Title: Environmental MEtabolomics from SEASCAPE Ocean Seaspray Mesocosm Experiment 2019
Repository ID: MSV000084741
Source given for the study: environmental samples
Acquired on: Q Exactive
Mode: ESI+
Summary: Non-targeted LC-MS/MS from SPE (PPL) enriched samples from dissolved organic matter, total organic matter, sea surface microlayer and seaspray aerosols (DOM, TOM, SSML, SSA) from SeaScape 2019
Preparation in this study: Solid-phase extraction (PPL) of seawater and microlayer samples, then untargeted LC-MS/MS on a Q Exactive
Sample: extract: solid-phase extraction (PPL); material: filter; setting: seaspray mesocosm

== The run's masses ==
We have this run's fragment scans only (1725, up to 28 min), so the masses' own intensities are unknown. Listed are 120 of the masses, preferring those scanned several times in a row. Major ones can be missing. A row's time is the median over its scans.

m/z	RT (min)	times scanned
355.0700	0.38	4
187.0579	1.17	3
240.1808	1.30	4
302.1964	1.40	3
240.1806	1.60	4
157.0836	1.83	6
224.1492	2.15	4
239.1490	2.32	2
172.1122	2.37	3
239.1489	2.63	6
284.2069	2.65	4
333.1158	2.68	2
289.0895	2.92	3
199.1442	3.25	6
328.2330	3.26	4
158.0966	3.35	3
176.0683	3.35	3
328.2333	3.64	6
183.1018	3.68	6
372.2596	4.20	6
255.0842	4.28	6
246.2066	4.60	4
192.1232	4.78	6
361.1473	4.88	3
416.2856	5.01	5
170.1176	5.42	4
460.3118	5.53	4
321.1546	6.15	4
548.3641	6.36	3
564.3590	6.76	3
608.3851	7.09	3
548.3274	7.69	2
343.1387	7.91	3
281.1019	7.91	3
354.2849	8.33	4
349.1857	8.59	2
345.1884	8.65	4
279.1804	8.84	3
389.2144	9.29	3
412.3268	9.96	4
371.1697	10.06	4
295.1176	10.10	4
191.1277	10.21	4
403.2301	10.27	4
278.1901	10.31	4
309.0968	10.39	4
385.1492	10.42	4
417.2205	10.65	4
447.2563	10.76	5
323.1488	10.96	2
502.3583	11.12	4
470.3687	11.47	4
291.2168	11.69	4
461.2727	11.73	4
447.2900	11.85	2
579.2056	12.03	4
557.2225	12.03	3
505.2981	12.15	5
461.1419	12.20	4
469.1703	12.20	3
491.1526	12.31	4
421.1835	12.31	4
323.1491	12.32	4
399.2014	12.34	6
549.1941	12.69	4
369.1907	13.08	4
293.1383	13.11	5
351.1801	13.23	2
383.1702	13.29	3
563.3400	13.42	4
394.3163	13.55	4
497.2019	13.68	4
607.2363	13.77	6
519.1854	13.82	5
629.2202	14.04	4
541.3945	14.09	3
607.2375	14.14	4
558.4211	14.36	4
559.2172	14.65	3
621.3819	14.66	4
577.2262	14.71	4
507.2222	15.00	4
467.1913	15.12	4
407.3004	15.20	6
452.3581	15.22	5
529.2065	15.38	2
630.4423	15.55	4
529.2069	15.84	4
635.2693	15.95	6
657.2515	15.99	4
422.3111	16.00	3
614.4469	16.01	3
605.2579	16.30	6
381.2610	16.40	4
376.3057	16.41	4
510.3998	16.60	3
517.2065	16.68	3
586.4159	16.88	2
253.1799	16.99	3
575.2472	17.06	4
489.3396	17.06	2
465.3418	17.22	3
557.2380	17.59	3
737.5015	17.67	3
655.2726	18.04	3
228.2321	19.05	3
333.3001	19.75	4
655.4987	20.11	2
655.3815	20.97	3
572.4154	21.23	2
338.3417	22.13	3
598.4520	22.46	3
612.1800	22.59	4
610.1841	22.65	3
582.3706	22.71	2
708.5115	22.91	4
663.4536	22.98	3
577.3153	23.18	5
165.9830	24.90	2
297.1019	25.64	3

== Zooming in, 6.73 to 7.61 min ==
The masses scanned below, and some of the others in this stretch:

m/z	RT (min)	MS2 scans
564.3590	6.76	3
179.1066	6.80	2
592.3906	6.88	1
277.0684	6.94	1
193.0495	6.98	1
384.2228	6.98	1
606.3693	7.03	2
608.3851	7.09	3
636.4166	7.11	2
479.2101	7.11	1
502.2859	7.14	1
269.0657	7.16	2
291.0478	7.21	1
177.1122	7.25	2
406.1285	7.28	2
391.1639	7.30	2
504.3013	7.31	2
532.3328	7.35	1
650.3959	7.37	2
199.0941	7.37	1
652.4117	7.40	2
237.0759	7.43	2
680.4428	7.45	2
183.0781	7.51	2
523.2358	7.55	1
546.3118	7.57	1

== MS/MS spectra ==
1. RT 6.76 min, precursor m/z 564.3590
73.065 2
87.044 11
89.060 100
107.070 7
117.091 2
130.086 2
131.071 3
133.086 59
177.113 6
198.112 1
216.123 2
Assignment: C24H50O13, [M+NH4]+: dodecaethylene glycol or an isomer (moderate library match). OCCOCCOCCOCCOCCOCCOCCOCCOCCOCCOCCOCCO.
Peaks:
177.113 C8H17O4+
133.086 C6H13O3+
131.071 C6H11O3+
117.091 C6H13O2+
89.060 C4H9O2+
87.044 C4H7O2+
73.065 C4H9O+

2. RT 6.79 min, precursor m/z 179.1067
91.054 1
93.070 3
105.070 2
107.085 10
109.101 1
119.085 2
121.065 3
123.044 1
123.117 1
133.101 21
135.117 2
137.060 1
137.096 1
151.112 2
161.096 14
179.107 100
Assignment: The ion is C11H15O2+. (p = 1.00).
Peaks:
179.107 C11H15O2+ precursor
161.096 C11H13O+ (H2O lost)
151.112 C10H15O+ (CO lost)
137.096 C9H13O+ (C2H2O lost)
137.060 C8H9O2+ (C3H6 lost)
135.117 C10H15+ (CO2 lost)
133.101 C10H13+ (CH2O2 lost)
123.117 C9H15+ (C2O2 lost)
123.044 C7H7O2+ (C4H8 lost)
121.065 C8H9O+ (C3H6O lost)
119.085 C9H11+ (C2H4O2 lost)
107.085 C8H11+ (C3H4O2 lost)
105.070 C8H9+ (C3H6O2 lost)
93.070 C7H9+ (C4H6O2 lost)

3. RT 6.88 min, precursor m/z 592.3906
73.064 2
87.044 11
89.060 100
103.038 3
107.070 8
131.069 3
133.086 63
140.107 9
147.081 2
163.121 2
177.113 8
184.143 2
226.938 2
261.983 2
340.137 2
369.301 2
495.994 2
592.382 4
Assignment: C26H58NO13+; most likely C26H54O13 as [M+NH4]+. No structure assigned. (p = 0.75). Likely class: Organooxygen compounds.
Structure candidates for C26H54O13 [M+NH4]+, most likely first:
CCOCCOCCOCCOCCOCCOCCOCCOCCOCCOCCOCCOCCO 43%
OCCOCCOCCOCCOCCOCCCCOCCOCCOCCOCCOCCOCCO 5%
none of these 52%
Peaks:
177.113 C8H17O4+
133.086 C6H13O3+
107.070 C4H11O3+
89.060 C4H9O2+
87.044 C4H7O2+

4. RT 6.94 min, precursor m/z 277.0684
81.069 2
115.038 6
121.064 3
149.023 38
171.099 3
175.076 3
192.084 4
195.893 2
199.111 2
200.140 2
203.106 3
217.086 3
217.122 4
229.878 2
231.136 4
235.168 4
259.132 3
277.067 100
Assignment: C12H14NaO6+; most likely C12H14O6 as [M+Na]+. No structure assigned. This ion alone may not settle the call. (p = 0.85).
Peaks:
277.067 C12H14NaO6+ precursor
175.076 C11H11O2+ (CH3NaO4 lost)
149.023 C8H5O3+ (C4H9NaO3 lost)
121.064 C8H9O+ (C4H5NaO5 lost)
115.038 C5H7O3+ (C7H7NaO3 lost)
81.069 C6H9+ (C6H5NaO6 lost)

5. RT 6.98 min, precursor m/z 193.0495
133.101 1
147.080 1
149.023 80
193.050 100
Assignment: The ion is C10H9O4+. May be an in-source fragment. (p = 0.98).
Peaks:
193.050 C10H9O4+ precursor
149.023 C8H5O3+ (C2H4O lost)

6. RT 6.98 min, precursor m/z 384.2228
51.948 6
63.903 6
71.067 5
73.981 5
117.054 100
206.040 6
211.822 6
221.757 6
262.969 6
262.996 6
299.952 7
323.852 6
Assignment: C16H34NO9+; most likely C16H30O9 as [M+NH4]+. No structure assigned. A better scan would help confirm this. (p = 0.77).
Structure candidates for C16H30O9 [M+NH4]+, most likely first:
CCOC(=O)CCOCCOCCOCCOCCOCC(=O)OC 10%
none of these 90%
Peaks:
117.054 C5H9O3+

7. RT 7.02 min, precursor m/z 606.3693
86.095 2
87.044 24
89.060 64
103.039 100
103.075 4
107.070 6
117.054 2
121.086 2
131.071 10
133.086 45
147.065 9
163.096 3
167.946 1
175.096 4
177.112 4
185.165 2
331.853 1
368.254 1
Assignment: C26H56NO14+; most likely C26H52O14 as [M+NH4]+. No structure assigned. (p = 0.98).
Structure candidates for C26H52O14 [M+NH4]+, most likely first:
CCOC(=O)COCCOCCOCCOCCOCCOCCOCCOCCOCCOCCOCCO (in silico) 11%
COC(=O)CCOCCOCCOCCOCCOCCOCCOCCOCCOCCOCCOCCO 6%
none of these 83%
Peaks:
175.096 C8H15O4+
147.065 C6H11O4+
133.086 C6H13O3+
131.071 C6H11O3+
107.070 C4H11O3+
103.075 C5H11O2+
103.039 C4H7O3+
89.060 C4H9O2+
87.044 C4H7O2+

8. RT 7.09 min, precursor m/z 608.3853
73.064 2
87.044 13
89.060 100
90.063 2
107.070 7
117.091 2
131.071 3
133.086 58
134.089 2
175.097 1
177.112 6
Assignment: [M+NH4]+ of C26H54O14. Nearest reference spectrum HO-PEG13-OH, OCCOCCOCCOCCOCCOCCOCCOCCOCCOCCOCCOCCOCCO; the fit is partial, so an isomer is as likely.
Peaks:
177.112 C8H17O4+
133.086 C6H13O3+
117.091 C6H13O2+
89.060 C4H9O2+
87.044 C4H7O2+
73.064 C4H9O+

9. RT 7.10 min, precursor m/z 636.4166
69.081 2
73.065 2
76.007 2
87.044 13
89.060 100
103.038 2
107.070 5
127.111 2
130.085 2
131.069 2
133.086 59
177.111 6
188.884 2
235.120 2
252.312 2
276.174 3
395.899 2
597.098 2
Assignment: C28H62NO14+; most likely C28H58O14 as [M+NH4]+. No structure assigned. (p = 0.92). Likely class: Organooxygen compounds.
Structure candidates for C28H58O14 [M+NH4]+, most likely first:
CCOCCOCCOCCOCCOCCOCCOCCOCCOCCOCCOCCOCCOCCO 19%
OCCOCCOCCOCCOCCOCCOCCCCOCCOCCOCCOCCOCCOCCO (in silico) 13%
none of these 68%
Peaks:
177.111 C8H17O4+
133.086 C6H13O3+
107.070 C4H11O3+
89.060 C4H9O2+
87.044 C4H7O2+

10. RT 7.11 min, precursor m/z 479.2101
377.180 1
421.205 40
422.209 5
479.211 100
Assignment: [M+Na]+ of C19H36O12; best candidate, uncertain: COC(=O)COCCOCCOCCOCCOCCOCCOCCOCC(=O)O. (p = 0.66).
Structure candidates for C19H36O12 [M+Na]+, most likely first:
COC(=O)COCCOCCOCCOCCOCCOCCOCCOCC(=O)O 66%
none of these 34%
Peaks:
479.211 C19H36NaO12+ precursor
421.205 C17H34NaO10+ (C2H2O2 lost)

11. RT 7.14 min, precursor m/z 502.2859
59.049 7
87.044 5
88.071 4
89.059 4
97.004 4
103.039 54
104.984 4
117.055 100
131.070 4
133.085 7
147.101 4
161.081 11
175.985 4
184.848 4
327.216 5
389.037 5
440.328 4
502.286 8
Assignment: C21H44NO12+; most likely C21H40O12 as [M+NH4]+. No structure assigned. (p = 0.95). Likely class: Carboxylic acids and derivatives.
Structure candidates for C21H40O12 [M+NH4]+, most likely first:
COC(=O)CCOCCOCCOCCOCCOCCOCCOCCOCC(=O)OC 12%
CCOC(=O)COCCOCCOCCOCCOCCOCCOCCOCC(=O)OC (in silico) 11%
COC(=O)CCOCCOCCOCCOCCOCCOCCOCCOCCC(=O)O 6%
CCOC(=O)CCOCCOCCOCCOCCOCCOCCOCCOCC(=O)O 4%
none of these 67%
Peaks:
502.286 C21H44NO12+ precursor
327.216 C18H31O5+
161.081 C7H13O4+
133.085 C6H13O3+
131.070 C6H11O3+
117.055 C5H9O3+
103.039 C4H7O3+
89.059 C4H9O2+
87.044 C4H7O2+
59.049 C3H7O+

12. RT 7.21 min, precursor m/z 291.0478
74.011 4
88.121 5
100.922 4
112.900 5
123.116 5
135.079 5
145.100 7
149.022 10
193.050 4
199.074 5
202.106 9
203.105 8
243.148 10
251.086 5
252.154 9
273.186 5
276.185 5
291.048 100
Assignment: The ion is C12H12NaO7+. This ion alone may not settle the call.

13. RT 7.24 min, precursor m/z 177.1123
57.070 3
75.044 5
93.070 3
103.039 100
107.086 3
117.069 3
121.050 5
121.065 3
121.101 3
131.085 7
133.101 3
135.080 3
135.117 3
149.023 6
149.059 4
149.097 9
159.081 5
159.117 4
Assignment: C8H17O4+; most likely C8H16O4 as [M+H]+. No structure assigned. (p = 0.99).
Structure candidates for C8H16O4 [M+H]+, most likely first:
(2-butoxyethoxy)acetic acid, CCCCOCCOCC(=O)O 19%
2-butoxyethyl 2-hydroxyacetate, CCCCOCCOC(=O)CO 3%
none of these 78%
Peaks:
121.050 C4H9O4+ (C4H8 lost)
103.039 C4H7O3+ (C4H10O lost)
75.044 C3H7O2+ (C5H10O2 lost)

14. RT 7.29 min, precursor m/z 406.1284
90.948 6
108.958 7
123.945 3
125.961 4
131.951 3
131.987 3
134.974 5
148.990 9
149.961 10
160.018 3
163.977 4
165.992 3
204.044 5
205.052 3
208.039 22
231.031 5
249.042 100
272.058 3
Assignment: Likely iron adduct ion: FeC16H30O8+. (p = 0.85)

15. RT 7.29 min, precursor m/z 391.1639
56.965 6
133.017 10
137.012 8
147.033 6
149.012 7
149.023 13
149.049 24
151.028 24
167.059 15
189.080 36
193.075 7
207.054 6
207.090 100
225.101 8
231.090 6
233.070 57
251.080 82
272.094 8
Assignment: Likely calcium adduct ion: CaC16H31O8+. (p = 0.86)

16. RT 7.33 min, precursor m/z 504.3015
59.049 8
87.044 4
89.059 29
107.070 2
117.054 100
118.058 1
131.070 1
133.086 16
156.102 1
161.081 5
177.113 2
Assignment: [M+NH4]+ of C21H42O12, probably COC(=O)COCCOCCOCCOCCOCCOCCOCCOCCOCCO. (p = 0.79).
Structure candidates for C21H42O12 [M+NH4]+, most likely first:
COC(=O)COCCOCCOCCOCCOCCOCCOCCOCCOCCO 79%
none of these 21%
Peaks:
161.081 C7H13O4+
133.086 C6H13O3+ (piece *CCOCCOCCO)
117.054 C5H9O3+
89.059 C4H9O2+ (piece *CCOCCO)
59.049 C3H7O+

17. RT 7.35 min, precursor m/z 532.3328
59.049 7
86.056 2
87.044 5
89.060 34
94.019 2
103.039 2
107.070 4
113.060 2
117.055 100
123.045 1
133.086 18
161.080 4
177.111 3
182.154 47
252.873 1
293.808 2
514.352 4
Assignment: The ion is C23H50NO12+. (p = 0.97). Likely class: Carboxylic acids and derivatives.
Peaks:
182.154 C11H20NO+
161.080 C7H13O4+
133.086 C6H13O3+
117.055 C5H9O3+
107.070 C4H11O3+
89.060 C4H9O2+
87.044 C4H7O2+
59.049 C3H7O+

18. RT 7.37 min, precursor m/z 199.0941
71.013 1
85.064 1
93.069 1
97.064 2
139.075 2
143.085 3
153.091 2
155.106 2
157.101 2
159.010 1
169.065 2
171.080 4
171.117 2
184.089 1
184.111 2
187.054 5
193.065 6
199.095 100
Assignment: The ion is C8H16NaO4+. This ion alone may not settle the call.

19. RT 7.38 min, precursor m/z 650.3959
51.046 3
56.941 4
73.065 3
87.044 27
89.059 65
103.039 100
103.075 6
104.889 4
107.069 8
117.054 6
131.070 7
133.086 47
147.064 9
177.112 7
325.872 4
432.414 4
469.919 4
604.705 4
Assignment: C28H60NO15+; most likely C28H56O15 as [M+NH4]+. No structure assigned. (p = 0.95).
Structure candidates for C28H56O15 [M+NH4]+, most likely first:
CCOC(=O)COCCOCCOCCOCCOCCOCCOCCOCCOCCOCCOCCOCCO (in silico) 6%
COC(=O)CCOCCOCCOCCOCCOCCOCCOCCOCCOCCOCCOCCOCCO 4%
none of these 90%
Peaks:
177.112 C8H17O4+
147.064 C6H11O4+
133.086 C6H13O3+
131.070 C6H11O3+
117.054 C5H9O3+
107.069 C4H11O3+
103.075 C5H11O2+
103.039 C4H7O3+
89.059 C4H9O2+
87.044 C4H7O2+

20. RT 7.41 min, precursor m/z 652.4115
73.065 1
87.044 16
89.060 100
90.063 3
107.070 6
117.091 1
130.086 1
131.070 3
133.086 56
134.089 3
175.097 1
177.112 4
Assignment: Tentative: HO-PEG14-OH (C28H58O15, [M+NH4]+), OCCOCCOCCOCCOCCOCCOCCOCCOCCOCCOCCOCCOCCOCCO, or a close isomer.
Peaks:
177.112 C8H17O4+
175.097 C8H15O4+
133.086 C6H13O3+
131.070 C6H11O3+
117.091 C6H13O2+
89.060 C4H9O2+
87.044 C4H7O2+
73.065 C4H9O+

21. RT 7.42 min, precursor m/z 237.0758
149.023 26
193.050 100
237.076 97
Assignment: The ion is C12H13O5+. (p = 0.99).
Structure candidates, most likely first:
Bis(2-Hydroxyethyl) terephthalate, O=C(OCCO)c1ccc(C(=O)OCCO)cc1 as [M+H-H2O]+ 12%
O=C1OCCOCCOC(=O)c2cccc1c2 as [M+H]+ 9%
O=C1OCCOCCOC(=O)c2ccccc21 as [M+H]+ 7%
O=C1OCCOCCOC(=O)c2ccc1cc2 as [M+H]+ 7%
none of these 65%
Peaks:
237.076 C12H13O5+ precursor
193.050 C10H9O4+ (C2H4O lost)
149.023 C8H5O3+ (C4H8O2 lost)

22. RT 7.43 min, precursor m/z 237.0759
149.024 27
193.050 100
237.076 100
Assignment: The ion is C12H13O5+. (p = 0.97).
Structure candidates, most likely first:
Bis(2-Hydroxyethyl) terephthalate, O=C(OCCO)c1ccc(C(=O)OCCO)cc1 as [M+H-H2O]+ 25%
O=C1OCCOCCOC(=O)c2ccccc21 as [M+H]+ 8%
O=C1OCCOCCOC(=O)c2cccc1c2 as [M+H]+ 7%
O=C1OCCOCCOC(=O)c2ccc1cc2 as [M+H]+ 7%
none of these 53%
Peaks:
237.076 C12H13O5+ precursor
193.050 C10H9O4+ (C2H4O lost)
149.024 C8H5O3+ (C4H8O2 lost)

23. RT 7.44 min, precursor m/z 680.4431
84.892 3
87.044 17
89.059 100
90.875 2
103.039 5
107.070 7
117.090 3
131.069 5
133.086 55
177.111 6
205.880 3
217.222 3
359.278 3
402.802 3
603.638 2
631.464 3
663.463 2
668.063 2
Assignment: Tentatively OCCOCCOCCOCCOCCOCCOCCCCOCCOCCOCCOCCOCCOCCOCCO or a related isomer (C30H62O15, [M+NH4]+). (p = 0.52).
Peaks:
177.111 C8H17O4+
133.086 C6H13O3+
107.070 C4H11O3+
103.039 C4H7O3+
89.059 C4H9O2+
87.044 C4H7O2+

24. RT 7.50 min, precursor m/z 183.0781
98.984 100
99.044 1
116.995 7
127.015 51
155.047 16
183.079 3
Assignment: [M+H]+ of C6H15O4P: Triethyl phosphate, CCOP(=O)(OCC)OCC. (p = 0.98).
Structure candidates for C6H15O4P [M+H]+, most likely first:
Triethyl phosphate, CCOP(=O)(OCC)OCC 98%
none of these 2%
Peaks:
183.079 C6H16O4P+ precursor
155.047 C4H12O4P+ (C2H4 lost)
127.015 C2H8O4P+ (C4H8 lost)
98.984 H4O4P+ (C6H12 lost)

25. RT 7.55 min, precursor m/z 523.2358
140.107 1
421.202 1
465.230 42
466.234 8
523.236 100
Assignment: Tentative composition C21H40NaO13+. (p = 0.50).
Structure candidates for C21H40O13 [M+Na]+, most likely first:
COC(=O)COCCOCCOCCOCCOCCOCCOCCOCCOCC(=O)O 46%
none of these 54%
Peaks:
523.236 C21H40NaO13+ precursor
465.230 C19H38NaO11+ (C2H2O2 lost)

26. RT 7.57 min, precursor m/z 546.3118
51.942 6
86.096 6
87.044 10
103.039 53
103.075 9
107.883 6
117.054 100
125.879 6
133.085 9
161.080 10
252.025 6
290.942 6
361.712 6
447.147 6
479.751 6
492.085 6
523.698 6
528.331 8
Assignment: C23H48NO13+; most likely C23H44O13 as [M+NH4]+. No structure assigned. (p = 0.95).
Structure candidates for C23H44O13 [M+NH4]+, most likely first:
CCOC(=O)COCCOCCOCCOCCOCCOCCOCCOCCOCC(=O)OC (in silico) 13%
COC(=O)CCOCCOCCOCCOCCOCCOCCOCCOCCOCC(=O)OC 8%
COC(=O)COCCOCCOCCOCCOCCOCCOCCOCCOCCOC(C)=O 6%
CCOC(=O)CCOCCOCCOCCOCCOCCOCCOCCOCCOCC(=O)O 4%
COC(=O)CCOCCOCCOCCOCCOCCOCCOCCOCCOCCC(=O)O 3%
none of these 66%
Peaks:
161.080 C7H13O4+
133.085 C6H13O3+
117.054 C5H9O3+
103.075 C5H11O2+
103.039 C4H7O3+
87.044 C4H7O2+

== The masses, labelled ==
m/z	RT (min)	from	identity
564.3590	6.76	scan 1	tentatively dodecaethylene glycol or an isomer, C24H50O13 [M+NH4]+, usually a lab contaminant
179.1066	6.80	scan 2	C11H15O2+
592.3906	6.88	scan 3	probably C26H54O13 [M+NH4]+, in a PEG-type series, so probably a contaminant
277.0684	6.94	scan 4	probably C12H14O6 [M+Na]+
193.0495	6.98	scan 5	C10H9O4+
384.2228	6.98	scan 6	probably C16H30O9 [M+NH4]+
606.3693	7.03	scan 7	probably C26H52O14 [M+NH4]+
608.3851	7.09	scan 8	tentatively HO-PEG13-OH or an isomer, C26H54O14 [M+NH4]+, usually a lab contaminant
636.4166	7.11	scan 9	probably C28H58O14 [M+NH4]+, in a PEG-type series, so probably a contaminant
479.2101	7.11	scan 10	tentatively COC(=O)COCCOCCOCCOCCOCCOCCOCCOCC(=O)O, C19H36O12 [M+Na]+, usually a lab contaminant
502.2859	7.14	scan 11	probably C21H40O12 [M+NH4]+
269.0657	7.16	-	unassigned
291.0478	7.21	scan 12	probably C12H12NaO7+
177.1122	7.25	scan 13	probably C8H16O4 [M+H]+
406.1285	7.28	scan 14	probably an iron adduct ion
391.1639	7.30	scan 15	probably a calcium adduct ion
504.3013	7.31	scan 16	likely COC(=O)COCCOCCOCCOCCOCCOCCOCCOCCOCCO, C21H42O12 [M+NH4]+, usually a lab contaminant
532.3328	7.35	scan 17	C23H50NO12+
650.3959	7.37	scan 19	probably C28H56O15 [M+NH4]+
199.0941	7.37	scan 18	probably C8H16NaO4+
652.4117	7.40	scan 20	tentatively HO-PEG14-OH or an isomer, C28H58O15 [M+NH4]+, usually a lab contaminant
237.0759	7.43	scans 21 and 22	C12H13O5+
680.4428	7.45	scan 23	tentatively OCCOCCOCCOCCOCCOCCOCCCCOCCOCCOCCOCCOCCOCCOCCO or an isomer, C30H62O15 [M+NH4]+, usually a lab contaminant
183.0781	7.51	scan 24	Triethyl phosphate, C6H15O4P [M+H]+, usually a lab contaminant
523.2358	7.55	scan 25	tentatively C21H40NaO13+, in a PEG-type series, so probably a contaminant
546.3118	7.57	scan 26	probably C23H44O13 [M+NH4]+